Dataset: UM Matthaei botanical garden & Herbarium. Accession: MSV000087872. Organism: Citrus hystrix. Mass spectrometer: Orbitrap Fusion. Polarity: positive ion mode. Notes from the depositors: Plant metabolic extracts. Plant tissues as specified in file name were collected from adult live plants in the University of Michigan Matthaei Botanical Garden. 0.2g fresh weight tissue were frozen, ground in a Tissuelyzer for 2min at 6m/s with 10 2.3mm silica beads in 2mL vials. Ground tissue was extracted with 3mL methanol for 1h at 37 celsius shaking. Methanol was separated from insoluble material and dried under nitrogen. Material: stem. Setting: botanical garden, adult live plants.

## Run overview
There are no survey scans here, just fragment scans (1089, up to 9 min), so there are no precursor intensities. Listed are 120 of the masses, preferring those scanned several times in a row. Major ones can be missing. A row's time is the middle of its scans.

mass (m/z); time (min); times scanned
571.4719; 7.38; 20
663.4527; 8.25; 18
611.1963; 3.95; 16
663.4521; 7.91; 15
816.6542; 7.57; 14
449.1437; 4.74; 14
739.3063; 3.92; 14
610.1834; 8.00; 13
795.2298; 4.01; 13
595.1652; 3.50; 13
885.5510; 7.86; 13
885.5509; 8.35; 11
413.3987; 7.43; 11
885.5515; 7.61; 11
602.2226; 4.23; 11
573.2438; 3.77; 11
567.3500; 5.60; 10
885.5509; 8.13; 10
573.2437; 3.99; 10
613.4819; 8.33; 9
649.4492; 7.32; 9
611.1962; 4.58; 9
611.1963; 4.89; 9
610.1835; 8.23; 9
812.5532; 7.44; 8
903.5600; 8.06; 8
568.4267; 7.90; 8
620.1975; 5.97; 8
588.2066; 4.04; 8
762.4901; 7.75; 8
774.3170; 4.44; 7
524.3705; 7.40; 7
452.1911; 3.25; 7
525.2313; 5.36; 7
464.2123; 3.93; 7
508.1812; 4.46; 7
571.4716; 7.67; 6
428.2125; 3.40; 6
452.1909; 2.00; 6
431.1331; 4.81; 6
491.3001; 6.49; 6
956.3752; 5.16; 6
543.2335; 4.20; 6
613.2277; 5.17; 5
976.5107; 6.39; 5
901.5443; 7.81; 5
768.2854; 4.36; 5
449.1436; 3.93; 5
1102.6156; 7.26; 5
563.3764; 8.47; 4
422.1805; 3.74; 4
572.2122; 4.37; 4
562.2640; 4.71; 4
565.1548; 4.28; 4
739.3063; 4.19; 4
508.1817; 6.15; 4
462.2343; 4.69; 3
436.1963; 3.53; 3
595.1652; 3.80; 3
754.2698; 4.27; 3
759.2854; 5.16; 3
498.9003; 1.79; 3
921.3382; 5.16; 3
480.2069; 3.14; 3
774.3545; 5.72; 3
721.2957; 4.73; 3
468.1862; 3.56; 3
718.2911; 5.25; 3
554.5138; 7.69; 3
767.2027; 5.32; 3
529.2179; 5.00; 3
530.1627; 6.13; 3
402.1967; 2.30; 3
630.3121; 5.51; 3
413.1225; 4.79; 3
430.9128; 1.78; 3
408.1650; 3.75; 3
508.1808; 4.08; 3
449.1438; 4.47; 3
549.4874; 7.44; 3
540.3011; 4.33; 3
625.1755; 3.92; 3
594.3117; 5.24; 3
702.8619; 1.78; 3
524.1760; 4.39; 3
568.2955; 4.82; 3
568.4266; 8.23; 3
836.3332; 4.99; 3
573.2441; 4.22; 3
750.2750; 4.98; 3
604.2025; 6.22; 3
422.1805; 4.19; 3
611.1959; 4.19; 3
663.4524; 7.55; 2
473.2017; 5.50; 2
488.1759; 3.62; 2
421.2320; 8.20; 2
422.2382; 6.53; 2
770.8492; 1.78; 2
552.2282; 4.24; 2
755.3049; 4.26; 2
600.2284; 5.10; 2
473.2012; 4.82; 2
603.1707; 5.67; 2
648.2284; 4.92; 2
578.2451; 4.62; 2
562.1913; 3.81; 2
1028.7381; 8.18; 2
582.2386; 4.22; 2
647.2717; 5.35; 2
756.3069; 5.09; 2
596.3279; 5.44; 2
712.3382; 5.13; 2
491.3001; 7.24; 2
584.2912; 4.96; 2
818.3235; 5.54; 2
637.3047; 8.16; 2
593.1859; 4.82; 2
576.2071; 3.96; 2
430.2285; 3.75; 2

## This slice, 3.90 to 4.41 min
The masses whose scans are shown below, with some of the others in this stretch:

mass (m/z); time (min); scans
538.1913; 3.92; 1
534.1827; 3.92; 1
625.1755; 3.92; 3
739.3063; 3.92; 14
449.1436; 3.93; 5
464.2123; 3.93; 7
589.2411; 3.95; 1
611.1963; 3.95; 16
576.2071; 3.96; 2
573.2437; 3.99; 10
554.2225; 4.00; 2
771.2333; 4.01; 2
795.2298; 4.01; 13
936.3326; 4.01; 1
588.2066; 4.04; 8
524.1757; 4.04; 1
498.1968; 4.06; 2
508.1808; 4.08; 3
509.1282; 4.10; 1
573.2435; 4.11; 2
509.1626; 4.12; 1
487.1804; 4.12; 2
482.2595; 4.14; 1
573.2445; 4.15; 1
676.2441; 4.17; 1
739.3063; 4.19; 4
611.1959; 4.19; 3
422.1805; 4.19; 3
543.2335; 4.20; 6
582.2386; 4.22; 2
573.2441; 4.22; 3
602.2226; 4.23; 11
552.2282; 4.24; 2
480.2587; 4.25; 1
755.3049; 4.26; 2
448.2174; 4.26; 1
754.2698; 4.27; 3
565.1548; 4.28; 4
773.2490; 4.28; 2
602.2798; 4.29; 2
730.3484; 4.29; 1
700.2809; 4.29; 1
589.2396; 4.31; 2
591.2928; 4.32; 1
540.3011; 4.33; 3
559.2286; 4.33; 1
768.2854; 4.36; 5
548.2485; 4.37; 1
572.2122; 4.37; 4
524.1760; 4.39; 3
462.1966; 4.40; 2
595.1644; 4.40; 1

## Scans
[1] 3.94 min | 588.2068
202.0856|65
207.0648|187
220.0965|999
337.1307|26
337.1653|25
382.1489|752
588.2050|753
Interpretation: Tentative composition C29H34NO12+. This ion alone may not settle the call.
Fragment ions:
- 202.0856 C12H12NO2+
- 207.0648 C11H11O4+
- 220.0965 C12H14NO3+
- 382.1489 C18H24NO8+
- 588.2050 precursor

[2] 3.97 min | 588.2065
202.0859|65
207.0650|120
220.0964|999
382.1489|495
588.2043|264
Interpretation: Tentative composition C29H34NO12+. This ion alone may not settle the call.
Fragment ions:
- 202.0859 C12H12NO2+
- 207.0650 C11H11O4+
- 220.0964 C12H14NO3+
- 382.1489 C18H24NO8+
- 588.2043 precursor

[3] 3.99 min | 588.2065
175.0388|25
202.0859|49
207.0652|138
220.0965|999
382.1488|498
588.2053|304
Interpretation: Ranked ion formulas (unconfirmed): C29H34NO12+, score 0.77. Under C29H34NO12+: assigned product ions: 382.1488 C18H24NO8+, 220.0965 C12H14NO3+, 207.0652 C11H11O4+, 202.0859 C12H12NO2+.

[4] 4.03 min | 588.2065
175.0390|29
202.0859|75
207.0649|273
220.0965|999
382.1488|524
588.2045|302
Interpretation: Ranked ion formulas (unconfirmed): C29H34NO12+, score 0.79. Under C29H34NO12+: assigned product ions: 382.1488 C18H24NO8+, 220.0965 C12H14NO3+, 207.0649 C11H11O4+, 202.0859 C12H12NO2+.

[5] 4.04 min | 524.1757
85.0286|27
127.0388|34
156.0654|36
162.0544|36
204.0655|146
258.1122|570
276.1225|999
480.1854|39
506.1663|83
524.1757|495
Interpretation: Formula only (level 4): ion C24H30NO12+; adduct uncertain.
Fragment ions:
- 204.0655 C11H10NO3+
- 258.1122 C15H16NO3+
- 276.1225 C15H18NO4+
- 506.1663 C24H28NO11+ (loss of H2O)
- 524.1757 precursor

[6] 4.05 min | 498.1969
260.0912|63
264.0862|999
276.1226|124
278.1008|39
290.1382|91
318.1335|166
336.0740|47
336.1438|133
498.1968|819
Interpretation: Ion C23H32NO11+, likely [M+H]+ of C23H31NO11; structure open.
Fragment ions:
- 260.0912 C14H14NO4+
- 264.0862 C13H14NO5+
- 276.1226 C15H18NO4+
- 290.1382 C16H20NO4+
- 318.1335 C17H20NO5+
- 336.1438 C17H22NO6+
- 498.1968 precursor

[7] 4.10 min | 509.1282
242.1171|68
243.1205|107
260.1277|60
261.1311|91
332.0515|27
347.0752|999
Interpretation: [M+H]+ of C23H24O13; a weak lead is Spinacetin 3-glucoside, COc1cc(-c2oc3cc(O)c(OC)c(O)c3c(=O)c2OC2OC(CO)C(O)C(O)C2O)ccc1O or something close to it. Class: Flavonoids.
Fragment ions:
- 347.0752 C17H15O8+

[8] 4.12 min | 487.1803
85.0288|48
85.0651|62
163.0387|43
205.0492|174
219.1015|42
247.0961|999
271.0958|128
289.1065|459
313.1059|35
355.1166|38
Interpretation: Ion C22H31O12+, likely [M+H]+ of C22H30O12; structure open.
Fragment ions:
- 85.0288 C4H5O2+
- 85.0651 C5H9O+
- 163.0387 C9H7O3+
- 205.0492 C11H9O4+
- 219.1015 C13H15O3+
- 247.0961 C14H15O4+
- 289.1065 C16H17O5+
Possible structures for C22H30O12 [M+H]+ (probability):
- CC(C)(O)CC(O)Oc1c(CCC(=O)O)c(OC2OC(CO)C(O)C(O)C2O)cc2occc12 12%
- CC(C)(O)C(O)COc1c(OC2OC(CO)C(O)C(O)C2O)c(CCC(=O)O)cc2ccoc12 (in silico) 6%
- not listed 82%

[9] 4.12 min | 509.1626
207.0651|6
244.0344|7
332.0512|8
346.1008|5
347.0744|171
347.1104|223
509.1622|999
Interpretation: Comes out with scan 8, and together they fit one molecule, C22H30O12, as [M+H]+ there and [M+Na]+ here. So this ion is probably C22H30NaO12+.
Fragment ions:
- 347.0744 C15H16NaO8+
- 347.1104 C16H20NaO7+
- 509.1622 precursor

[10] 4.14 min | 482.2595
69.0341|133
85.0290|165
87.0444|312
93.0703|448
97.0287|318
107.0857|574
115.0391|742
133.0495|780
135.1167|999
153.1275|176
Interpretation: Ion C21H40NO11+, likely [M+NH4]+ of C21H36O11; structure open. Class: Prenol lipids.
Fragment ions:
- 69.0341 C4H5O+
- 85.0290 C4H5O2+
- 87.0444 C4H7O2+
- 93.0703 C7H9+
- 97.0287 C5H5O2+
- 107.0857 C8H11+
- 115.0391 C5H7O3+
- 133.0495 C5H9O4+
- 135.1167 C10H15+
- 153.1275 C10H17O+

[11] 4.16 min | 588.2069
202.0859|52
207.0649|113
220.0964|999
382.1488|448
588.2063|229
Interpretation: Ranked ion formulas (unconfirmed): C29H34NO12+, score 0.83. Under C29H34NO12+: assigned ions: 382.1488 C18H24NO8+, 220.0964 C12H14NO3+, 207.0649 C11H11O4+, 202.0859 C12H12NO2+.

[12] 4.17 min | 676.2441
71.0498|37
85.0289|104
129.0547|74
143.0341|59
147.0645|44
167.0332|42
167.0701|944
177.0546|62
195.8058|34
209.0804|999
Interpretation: Tentative composition C29H42NO17+. This ion alone may not settle the call.
Fragment ions:
- 85.0289 C4H5O2+
- 129.0547 C6H9O3+
- 143.0341 C6H7O4+
- 147.0645 C6H11O4+
- 167.0332 C8H7O4+
- 167.0701 C9H11O3+
- 177.0546 C10H9O3+
- 209.0804 C11H13O4+

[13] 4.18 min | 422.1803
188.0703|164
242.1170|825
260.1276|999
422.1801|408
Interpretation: Ion formula C21H28NO8+; adduct and structure open. Class: Quinolines and derivatives.
Fragment ions:
- 188.0703 C11H10NO2+
- 242.1170 C15H16NO2+
- 260.1276 C15H18NO3+
- 422.1801 precursor

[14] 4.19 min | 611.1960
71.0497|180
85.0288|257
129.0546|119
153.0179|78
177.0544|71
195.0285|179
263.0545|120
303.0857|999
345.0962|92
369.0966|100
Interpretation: Neohesperidin, COc1ccc(C2CC(=O)c3c(O)cc(OC4OC(CO)C(O)C(O)C4OC4OC(C)C(O)C(O)C4O)cc3O2)cc1O or a close isomer (C28H34O15, [M+H]+).
Fragment ions:
- 71.0497 C4H7O+
- 85.0288 C4H5O2+
- 129.0546 C6H9O3+
- 153.0179 C7H5O4+
- 177.0544 C10H9O3+
- 195.0285 C9H7O5+
- 263.0545 C13H11O6+
- 303.0857 C16H15O6+
- 345.0962 C18H17O7+
- 369.0966 C20H17O7+

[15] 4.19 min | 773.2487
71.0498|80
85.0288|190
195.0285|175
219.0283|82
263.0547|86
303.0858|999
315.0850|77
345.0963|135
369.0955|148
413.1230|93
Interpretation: Ion C34H45O20+, likely [M+H]+ of C34H44O20; structure open. Class: Flavonoids.
Fragment ions:
- 71.0498 C4H7O+
- 85.0288 C4H5O2+
- 195.0285 C9H7O5+
- 219.0283 C11H7O5+
- 263.0547 C13H11O6+
- 303.0858 C16H15O6+
- 315.0850 C17H15O6+
- 345.0963 C18H17O7+
- 369.0955 C20H17O7+
- 413.1230 C22H21O8+
Possible structures for C34H44O20 [M+H]+ (probability):
- alpha-Glucosyl Hesperidin, COc1ccc(C2CC(=O)c3c(O)cc(OC4OC(COC5OC(C)C(O)C(O)C5O)C(OC5OC(CO)C(O)C(O)C5O)C(O)C4O)cc3O2)cc1O 8%
- COc1ccc(C2CC(=O)c3c(O)cc(OC4OC(COC5OC(CO)C(O)C(O)C5O)C(O)C(O)C4OC4OC(C)C(O)C(O)C4O)cc3O2)cc1O (in silico) 5%
- COc1ccc(C2CC(=O)c3c(O)cc(OC4OC(COC5OC(C)C(O)C(O)C5O)C(O)C(O)C4OC4OC(CO)C(O)C(O)C4O)cc3O2)cc1O 4%
- COc1cc(C2CC(=O)c3c(O)cc(OC4OC(CO)C(O)C(O)C4O)cc3O2)ccc1OC1OC(COC2OC(C)C(O)C(O)C2O)C(O)C(O)C1O 4%
- not listed 79%

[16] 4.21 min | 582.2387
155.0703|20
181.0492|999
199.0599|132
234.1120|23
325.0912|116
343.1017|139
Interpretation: Ion C24H40NO15+, likely [M+NH4]+ of C24H36O15; structure open. Class: Tannins.
Fragment ions:
- 181.0492 C9H9O4+
- 199.0599 C9H11O5+
- 343.1017 C15H19O9+

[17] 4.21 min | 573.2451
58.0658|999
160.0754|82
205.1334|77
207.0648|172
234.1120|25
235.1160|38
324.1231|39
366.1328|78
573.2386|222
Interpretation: Ion C29H37N2O10+, likely [M+H]+ of C29H36N2O10; structure open.
Fragment ions:
- 58.0658 C3H8N+
- 160.0754 C10H10NO+
- 205.1334 C12H17N2O+
- 207.0648 C11H11O4+
- 366.1328 C21H20NO5+
- 573.2386 precursor
Possible structures for C29H36N2O10 [M+H]+ (probability):
- COc1cc(C=CC(=O)OCC2OC(Oc3ccc4[nH]cc(CCN(C)C)c4c3)C(O)C(O)C2O)cc(OC)c1O (in silico) 9%
- COc1cc(C=CC(=O)Oc2cccc3[nH]cc(CCN(C)C)c23)cc(OC)c1OC1OC(CO)C(O)C(O)C1O (in silico) 6%
- not listed 85%

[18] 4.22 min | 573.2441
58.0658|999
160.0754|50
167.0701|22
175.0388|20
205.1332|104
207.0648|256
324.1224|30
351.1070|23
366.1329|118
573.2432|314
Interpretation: Ion C29H37N2O10+, likely [M+H]+ of C29H36N2O10; structure open. Class: Organooxygen compounds.
Fragment ions:
- 58.0658 C3H8N+
- 160.0754 C10H10NO+
- 205.1332 C12H17N2O+
- 207.0648 C11H11O4+
- 366.1329 C21H20NO5+
- 573.2432 precursor
Possible structures for C29H36N2O10 [M+H]+ (probability):
- COc1cc(C=CC(=O)OCC2OC(Oc3ccc4[nH]cc(CCN(C)C)c4c3)C(O)C(O)C2O)cc(OC)c1O (in silico) 9%
- COc1cc(C=CC(=O)Oc2cccc3[nH]cc(CCN(C)C)c23)cc(OC)c1OC1OC(CO)C(O)C(O)C1O (in silico) 6%
- not listed 85%

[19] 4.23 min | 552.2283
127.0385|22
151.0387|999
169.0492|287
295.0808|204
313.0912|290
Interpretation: Ion C23H38NO14+, likely [M+NH4]+ of C23H34O14; structure open. Class: Tannins.
Fragment ions:
- 151.0387 C8H7O3+
- 169.0492 C8H9O4+
- 295.0808 C14H15O7+
- 313.0912 C14H17O8+

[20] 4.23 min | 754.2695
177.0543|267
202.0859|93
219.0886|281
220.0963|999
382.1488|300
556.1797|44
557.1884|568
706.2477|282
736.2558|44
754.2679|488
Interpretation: No confident match or formula.

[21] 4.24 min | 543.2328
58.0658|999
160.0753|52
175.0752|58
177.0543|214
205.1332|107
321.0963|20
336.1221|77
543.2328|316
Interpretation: Ion formula C28H35N2O9+; adduct and structure open.
Fragment ions:
- 58.0658 C3H8N+
- 160.0753 C10H10NO+
- 175.0752 C11H11O2+
- 177.0543 C10H9O3+
- 205.1332 C12H17N2O+
- 336.1221 C20H18NO4+
- 543.2328 precursor

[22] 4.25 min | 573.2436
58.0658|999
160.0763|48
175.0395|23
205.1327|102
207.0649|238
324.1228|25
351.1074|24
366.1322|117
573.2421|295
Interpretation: Ion C29H37N2O10+, likely [M+H]+ of C29H36N2O10; structure open. Class: Organooxygen compounds.
Fragment ions:
- 58.0658 C3H8N+
- 160.0763 C10H10NO+
- 205.1327 C12H17N2O+
- 207.0649 C11H11O4+
- 366.1322 C21H20NO5+
- 573.2421 precursor
Possible structures for C29H36N2O10 [M+H]+ (probability):
- COc1cc(C=CC(=O)OCC2OC(Oc3ccc4[nH]cc(CCN(C)C)c4c3)C(O)C(O)C2O)cc(OC)c1O (in silico) 9%
- COc1cc(C=CC(=O)Oc2cccc3[nH]cc(CCN(C)C)c23)cc(OC)c1OC1OC(CO)C(O)C(O)C1O (in silico) 6%
- not listed 85%

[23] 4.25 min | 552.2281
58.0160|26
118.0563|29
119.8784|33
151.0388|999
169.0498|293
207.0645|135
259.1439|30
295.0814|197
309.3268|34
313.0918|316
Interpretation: Ion C23H38NO14+, likely [M+NH4]+ of C23H34O14; structure open.
Fragment ions:
- 151.0388 C8H7O3+
- 169.0498 C8H9O4+
- 207.0645 C11H11O4+
- 295.0814 C14H15O7+
- 313.0918 C14H17O8+

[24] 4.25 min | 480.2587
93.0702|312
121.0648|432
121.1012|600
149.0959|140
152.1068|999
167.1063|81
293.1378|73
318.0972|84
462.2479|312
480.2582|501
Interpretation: Ion formula C25H38NO8+; adduct and structure open. Class: Saccharolipids.
Fragment ions:
- 93.0702 C7H9+
- 121.0648 C8H9O+
- 121.1012 C9H13+
- 149.0959 C10H13O+
- 152.1068 C9H14NO+
- 167.1063 C10H15O2+
- 293.1378 C16H21O5+
- 462.2479 C25H36NO7+ (loss of H2O)
- 480.2582 precursor

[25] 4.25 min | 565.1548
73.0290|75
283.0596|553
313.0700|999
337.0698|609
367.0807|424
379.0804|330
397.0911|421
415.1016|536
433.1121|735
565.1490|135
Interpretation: Ion C26H29O14+, likely [M+H]+ of C26H28O14; structure open.
Fragment ions:
- 73.0290 C3H5O2+
- 283.0596 C16H11O5+
- 313.0700 C17H13O6+
- 337.0698 C19H13O6+
- 367.0807 C20H15O7+
- 397.0911 C21H17O8+
- 415.1016 C21H19O9+
- 433.1121 C21H21O10+
- 565.1490 precursor
Possible structures for C26H28O14 [M+H]+ (probability):
- O=c1cc(-c2ccc(O)cc2)oc2c(C3OC(CO)C(O)C(O)C3OC3OCC(O)C(O)C3O)c(O)cc(O)c12 34%
- Isovitexin 2''-O-arabinoside, O=c1cc(-c2ccc(O)cc2)oc2cc(O)c(C3OC(CO)C(O)C(O)C3OC3OCC(O)C(O)C3O)c(O)c12 13%
- not listed 53%

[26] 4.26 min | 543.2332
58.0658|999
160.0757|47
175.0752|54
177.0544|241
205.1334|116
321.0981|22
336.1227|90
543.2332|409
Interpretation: Ion formula C28H35N2O9+; adduct and structure open. Class: Organooxygen compounds.
Fragment ions:
- 58.0658 C3H8N+
- 160.0757 C10H10NO+
- 175.0752 C11H11O2+
- 177.0544 C10H9O3+
- 205.1334 C12H17N2O+
- 336.1227 C20H18NO4+
- 543.2332 precursor

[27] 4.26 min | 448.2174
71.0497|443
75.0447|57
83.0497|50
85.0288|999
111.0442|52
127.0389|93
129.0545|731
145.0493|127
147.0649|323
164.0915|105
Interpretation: [M+NH4]+ of C20H30O10; a weak lead is CC1OC(OC2C(O)C(CO)OC(OCCc3ccccc3)C2O)C(O)C(O)C1O or something close to it. Class: Organooxygen compounds.
Fragment ions:
- 71.0497 C4H7O+
- 75.0447 C3H7O2+
- 83.0497 C5H7O+
- 85.0288 C4H5O2+
- 111.0442 C6H7O2+
- 127.0389 C6H7O3+
- 129.0545 C6H9O3+
- 145.0493 C6H9O4+
- 147.0649 C6H11O4+
- 164.0915 C6H14NO4+

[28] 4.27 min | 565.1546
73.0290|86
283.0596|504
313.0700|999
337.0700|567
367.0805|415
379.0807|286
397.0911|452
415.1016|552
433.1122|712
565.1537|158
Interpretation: Ion C26H29O14+, likely [M+H]+ of C26H28O14; structure open.
Fragment ions:
- 73.0290 C3H5O2+
- 283.0596 C16H11O5+
- 313.0700 C17H13O6+
- 337.0700 C19H13O6+
- 367.0805 C20H15O7+
- 397.0911 C21H17O8+
- 415.1016 C21H19O9+
- 433.1122 C21H21O10+
- 565.1537 precursor
Possible structures for C26H28O14 [M+H]+ (probability):
- O=c1cc(-c2ccc(O)cc2)oc2c(C3OC(CO)C(O)C(O)C3OC3OCC(O)C(O)C3O)c(O)cc(O)c12 34%
- Isovitexin 2''-O-arabinoside, O=c1cc(-c2ccc(O)cc2)oc2cc(O)c(C3OC(CO)C(O)C(O)C3OC3OCC(O)C(O)C3O)c(O)c12 13%
- not listed 53%

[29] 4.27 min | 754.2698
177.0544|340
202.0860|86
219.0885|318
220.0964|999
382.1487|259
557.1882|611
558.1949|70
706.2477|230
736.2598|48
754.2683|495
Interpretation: Ranked ion formulas (unconfirmed): C38H44NO15+, score 0.81. If right, neutral C38H43NO15, [M+H]+. Under C38H44NO15+: assigned product ions: 736.2598 C38H42NO14+, 706.2477 C37H40NO13+, 558.1949 C28H32NO11+, 382.1487 C18H24NO8+, 220.0964 C12H14NO3+, 202.0860 C12H12NO2+, 177.0544 C10H9O3+.

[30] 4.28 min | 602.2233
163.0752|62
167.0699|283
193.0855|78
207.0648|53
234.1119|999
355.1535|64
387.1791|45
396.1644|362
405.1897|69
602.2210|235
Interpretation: Ranked ion formulas (unconfirmed): C30H36NO12+, score 0.68; C25H41NNaO12S+, score 0.22. Under C30H36NO12+: fragment formulas: 405.1897 C22H29O7+, 396.1644 C19H26NO8+, 387.1791 C22H27O6+, 355.1535 C21H23O5+, 234.1119 C13H16NO3+, 207.0648 C11H11O4+, 193.0855 C11H13O3+, 167.0699 C9H11O3+, 163.0752 C10H11O2+.

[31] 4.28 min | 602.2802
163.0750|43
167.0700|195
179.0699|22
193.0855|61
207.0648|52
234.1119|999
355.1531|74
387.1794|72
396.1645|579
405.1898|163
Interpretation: Ion formula C28H44NO13+; adduct and structure open. This scan alone may not settle the call.
Fragment ions:
- 163.0750 C10H11O2+
- 167.0700 C9H11O3+
- 193.0855 C11H13O3+
- 207.0648 C11H11O4+
- 234.1119 C13H16NO3+
- 396.1645 C19H26NO8+
- 405.1898 C22H29O7+

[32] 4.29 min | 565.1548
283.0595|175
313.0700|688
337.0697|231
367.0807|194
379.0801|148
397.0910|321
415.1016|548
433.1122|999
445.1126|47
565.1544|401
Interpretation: Ion C26H29O14+, likely [M+H]+ of C26H28O14; structure open.
Fragment ions:
- 283.0595 C16H11O5+
- 313.0700 C17H13O6+
- 337.0697 C19H13O6+
- 367.0807 C20H15O7+
- 397.0910 C21H17O8+
- 415.1016 C21H19O9+
- 433.1122 C21H21O10+
- 445.1126 C22H21O10+
- 565.1544 precursor
Possible structures for C26H28O14 [M+H]+ (probability):
- O=c1cc(-c2ccc(O)cc2)oc2c(C3OC(CO)C(O)C(O)C3OC3OCC(O)C(O)C3O)c(O)cc(O)c12 34%
- Isovitexin 2''-O-arabinoside, O=c1cc(-c2ccc(O)cc2)oc2cc(O)c(C3OC(CO)C(O)C(O)C3OC3OCC(O)C(O)C3O)c(O)c12 13%
- not listed 53%

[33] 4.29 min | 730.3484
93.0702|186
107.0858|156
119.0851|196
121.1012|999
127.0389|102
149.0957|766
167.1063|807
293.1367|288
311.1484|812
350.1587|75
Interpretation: Ranked ion formulas (unconfirmed): C44H48N3O7+, score 0.13. Low-mass fragments fit 149.0957 C10H13O+, 127.0389 C6H7O3+, 121.1012 C9H13+, 119.0851 C9H11+, 107.0858 C8H11+, 93.0702 C7H9+.

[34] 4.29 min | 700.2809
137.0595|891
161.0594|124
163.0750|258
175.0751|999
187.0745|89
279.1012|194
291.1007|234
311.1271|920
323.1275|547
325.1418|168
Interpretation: [M+NH4]+ of C32H42O16; a weak lead is COc1cc(C2Oc3c(OC)cc(C=CCOC4OC(CO)C(O)C(O)C4O)cc3C2CO)ccc1OC1OC(CO)C(O)C(O)C1O or something close to it. Class: 2-arylbenzofuran flavonoids.
Fragment ions:
- 137.0595 C8H9O2+
- 161.0594 C10H9O2+
- 163.0750 C10H11O2+
- 175.0751 C11H11O2+
- 187.0745 C12H11O2+
- 279.1012 C18H15O3+
- 291.1007 C19H15O3+
- 311.1271 C19H19O4+
- 323.1275 C20H19O4+

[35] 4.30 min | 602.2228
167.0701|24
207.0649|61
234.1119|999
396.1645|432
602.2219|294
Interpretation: Tentative composition C28H37NNaO12+. This ion alone may not settle the call.
Fragment ions:
- 207.0649 C11H11O4+
- 234.1119 C13H16NO3+
- 396.1645 C19H26NO8+
- 602.2219 precursor

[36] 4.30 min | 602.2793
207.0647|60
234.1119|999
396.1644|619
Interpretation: Tentative composition C28H44NO13+. This scan alone may not settle the call.
Fragment ions:
- 207.0647 C11H11O4+
- 234.1119 C13H16NO3+
- 396.1644 C19H26NO8+

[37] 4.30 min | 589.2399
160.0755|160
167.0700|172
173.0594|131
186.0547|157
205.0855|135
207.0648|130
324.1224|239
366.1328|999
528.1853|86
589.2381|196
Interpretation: Ion C29H37N2O11+, likely [M+H]+ of C29H36N2O11; structure open. This scan alone may not settle the call.
Fragment ions:
- 160.0755 C10H10NO+
- 167.0700 C9H11O3+
- 173.0594 C11H9O2+
- 186.0547 C11H8NO2+
- 205.0855 C12H13O3+
- 207.0648 C11H11O4+
- 324.1224 C19H18NO4+
- 366.1328 C21H20NO5+
- 528.1853 C27H30NO10+ (loss of C2H7NO)
- 589.2381 precursor

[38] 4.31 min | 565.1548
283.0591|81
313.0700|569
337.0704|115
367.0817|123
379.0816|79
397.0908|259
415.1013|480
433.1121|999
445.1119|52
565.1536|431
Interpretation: Ion C26H29O14+, likely [M+H]+ of C26H28O14; structure open.
Fragment ions:
- 283.0591 C16H11O5+
- 313.0700 C17H13O6+
- 337.0704 C19H13O6+
- 367.0817 C20H15O7+
- 397.0908 C21H17O8+
- 415.1013 C21H19O9+
- 433.1121 C21H21O10+
- 445.1119 C22H21O10+
- 565.1536 precursor
Possible structures for C26H28O14 [M+H]+ (probability):
- O=c1cc(-c2ccc(O)cc2)oc2c(C3OC(CO)C(O)C(O)C3OC3OCC(O)C(O)C3O)c(O)cc(O)c12 34%
- Isovitexin 2''-O-arabinoside, O=c1cc(-c2ccc(O)cc2)oc2cc(O)c(C3OC(CO)C(O)C(O)C3OC3OCC(O)C(O)C3O)c(O)c12 13%
- not listed 53%

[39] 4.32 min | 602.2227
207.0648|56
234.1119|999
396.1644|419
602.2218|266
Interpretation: Tentative composition C28H37NNaO12+. This ion alone may not settle the call.
Fragment ions:
- 207.0648 C11H11O4+
- 234.1119 C13H16NO3+
- 396.1644 C19H26NO8+
- 602.2218 precursor

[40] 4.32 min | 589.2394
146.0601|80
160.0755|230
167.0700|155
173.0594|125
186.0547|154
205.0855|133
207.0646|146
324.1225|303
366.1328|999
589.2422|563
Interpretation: Ranked ion formulas (unconfirmed): C29H37N2O11+, score 0.11.

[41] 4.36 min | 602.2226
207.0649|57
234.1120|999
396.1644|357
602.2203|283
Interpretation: Ranked ion formulas (unconfirmed): C30H36NO12+, score 0.74. Under C30H36NO12+: fragment formulas: 396.1644 C19H26NO8+, 234.1120 C13H16NO3+, 207.0649 C11H11O4+.

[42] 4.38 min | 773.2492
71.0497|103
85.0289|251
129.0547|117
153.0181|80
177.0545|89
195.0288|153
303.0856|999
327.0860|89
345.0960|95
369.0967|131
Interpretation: Ion C34H45O20+, likely [M+H]+ of C34H44O20; structure open.
Fragment ions:
- 71.0497 C4H7O+
- 85.0289 C4H5O2+
- 129.0547 C6H9O3+
- 153.0181 C7H5O4+
- 177.0545 C10H9O3+
- 195.0288 C9H7O5+
- 303.0856 C16H15O6+
- 327.0860 C18H15O6+
- 345.0960 C18H17O7+
- 369.0967 C20H17O7+
Possible structures for C34H44O20 [M+H]+ (probability):
- alpha-Glucosyl Hesperidin, COc1ccc(C2CC(=O)c3c(O)cc(OC4OC(COC5OC(C)C(O)C(O)C5O)C(OC5OC(CO)C(O)C(O)C5O)C(O)C4O)cc3O2)cc1O 8%
- COc1ccc(C2CC(=O)c3c(O)cc(OC4OC(COC5OC(CO)C(O)C(O)C5O)C(O)C(O)C4OC4OC(C)C(O)C(O)C4O)cc3O2)cc1O (in silico) 5%
- COc1ccc(C2CC(=O)c3c(O)cc(OC4OC(COC5OC(C)C(O)C(O)C5O)C(O)C(O)C4OC4OC(CO)C(O)C(O)C4O)cc3O2)cc1O 4%
- COc1cc(C2CC(=O)c3c(O)cc(OC4OC(CO)C(O)C(O)C4O)cc3O2)ccc1OC1OC(COC2OC(C)C(O)C(O)C2O)C(O)C(O)C1O 4%
- not listed 79%

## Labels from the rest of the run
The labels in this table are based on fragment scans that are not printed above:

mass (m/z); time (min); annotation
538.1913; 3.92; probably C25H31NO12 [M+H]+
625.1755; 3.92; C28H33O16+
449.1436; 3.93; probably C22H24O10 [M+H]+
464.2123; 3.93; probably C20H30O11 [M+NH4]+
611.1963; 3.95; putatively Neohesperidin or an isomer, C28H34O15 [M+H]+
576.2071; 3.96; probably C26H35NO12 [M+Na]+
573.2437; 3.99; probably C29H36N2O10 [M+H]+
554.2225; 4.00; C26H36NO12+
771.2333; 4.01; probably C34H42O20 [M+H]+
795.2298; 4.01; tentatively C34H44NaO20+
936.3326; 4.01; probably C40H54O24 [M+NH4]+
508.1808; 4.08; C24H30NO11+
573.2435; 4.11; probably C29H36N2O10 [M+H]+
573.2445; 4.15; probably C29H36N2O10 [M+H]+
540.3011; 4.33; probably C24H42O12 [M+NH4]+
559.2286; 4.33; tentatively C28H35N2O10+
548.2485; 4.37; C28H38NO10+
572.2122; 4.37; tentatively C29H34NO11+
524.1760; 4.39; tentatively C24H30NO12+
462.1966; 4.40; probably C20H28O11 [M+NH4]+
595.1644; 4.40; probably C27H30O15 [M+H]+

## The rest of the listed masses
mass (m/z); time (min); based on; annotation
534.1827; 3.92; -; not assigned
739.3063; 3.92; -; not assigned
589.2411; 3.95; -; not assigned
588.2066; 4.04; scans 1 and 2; tentatively C29H34NO12+
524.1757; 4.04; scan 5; C24H30NO12+
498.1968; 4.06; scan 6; probably C23H31NO11 [M+H]+
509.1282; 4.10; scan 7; tentatively Spinacetin 3-glucoside or an isomer, C23H24O13 [M+H]+
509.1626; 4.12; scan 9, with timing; probably [M+Na]+ of the molecule that gives 487.1804 (C22H30O12)
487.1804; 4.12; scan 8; probably C22H30O12 [M+H]+
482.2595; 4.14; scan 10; probably C21H36O11 [M+NH4]+
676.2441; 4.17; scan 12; tentatively C29H42NO17+
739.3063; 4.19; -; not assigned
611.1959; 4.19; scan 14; Neohesperidin or an isomer, C28H34O15 [M+H]+
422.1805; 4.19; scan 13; C21H28NO8+
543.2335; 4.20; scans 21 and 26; C28H35N2O9+
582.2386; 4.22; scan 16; probably C24H36O15 [M+NH4]+
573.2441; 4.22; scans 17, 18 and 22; probably C29H36N2O10 [M+H]+
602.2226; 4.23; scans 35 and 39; tentatively C28H37NNaO12+
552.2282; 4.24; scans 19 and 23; probably C23H34O14 [M+NH4]+
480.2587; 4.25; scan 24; C25H38NO8+
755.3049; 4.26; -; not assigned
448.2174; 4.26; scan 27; tentatively CC1OC(OC2C(O)C(CO)OC(OCCc3ccccc3)C2O)C(O)C(O)C1O or an isomer, C20H30O10 [M+NH4]+
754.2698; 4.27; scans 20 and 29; not assigned
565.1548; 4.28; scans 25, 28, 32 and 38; probably C26H28O14 [M+H]+
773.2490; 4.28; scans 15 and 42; probably C34H44O20 [M+H]+
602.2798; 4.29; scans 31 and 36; probably C28H44NO13+
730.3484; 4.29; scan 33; not assigned
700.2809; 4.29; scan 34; tentatively COc1cc(C2Oc3c(OC)cc(C=CCOC4OC(CO)C(O)C(O)C4O)cc3C2CO)ccc1OC1OC(CO)C(O)C(O)C1O or an isomer, C32H42O16 [M+NH4]+
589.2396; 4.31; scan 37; probably C29H36N2O11 [M+H]+
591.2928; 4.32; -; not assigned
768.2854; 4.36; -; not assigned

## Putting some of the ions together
- At 4.12 min, 2 masses probably come from one molecule, C22H30O12: 487.1804 [M+H]+ and 509.1626 [M+Na]+.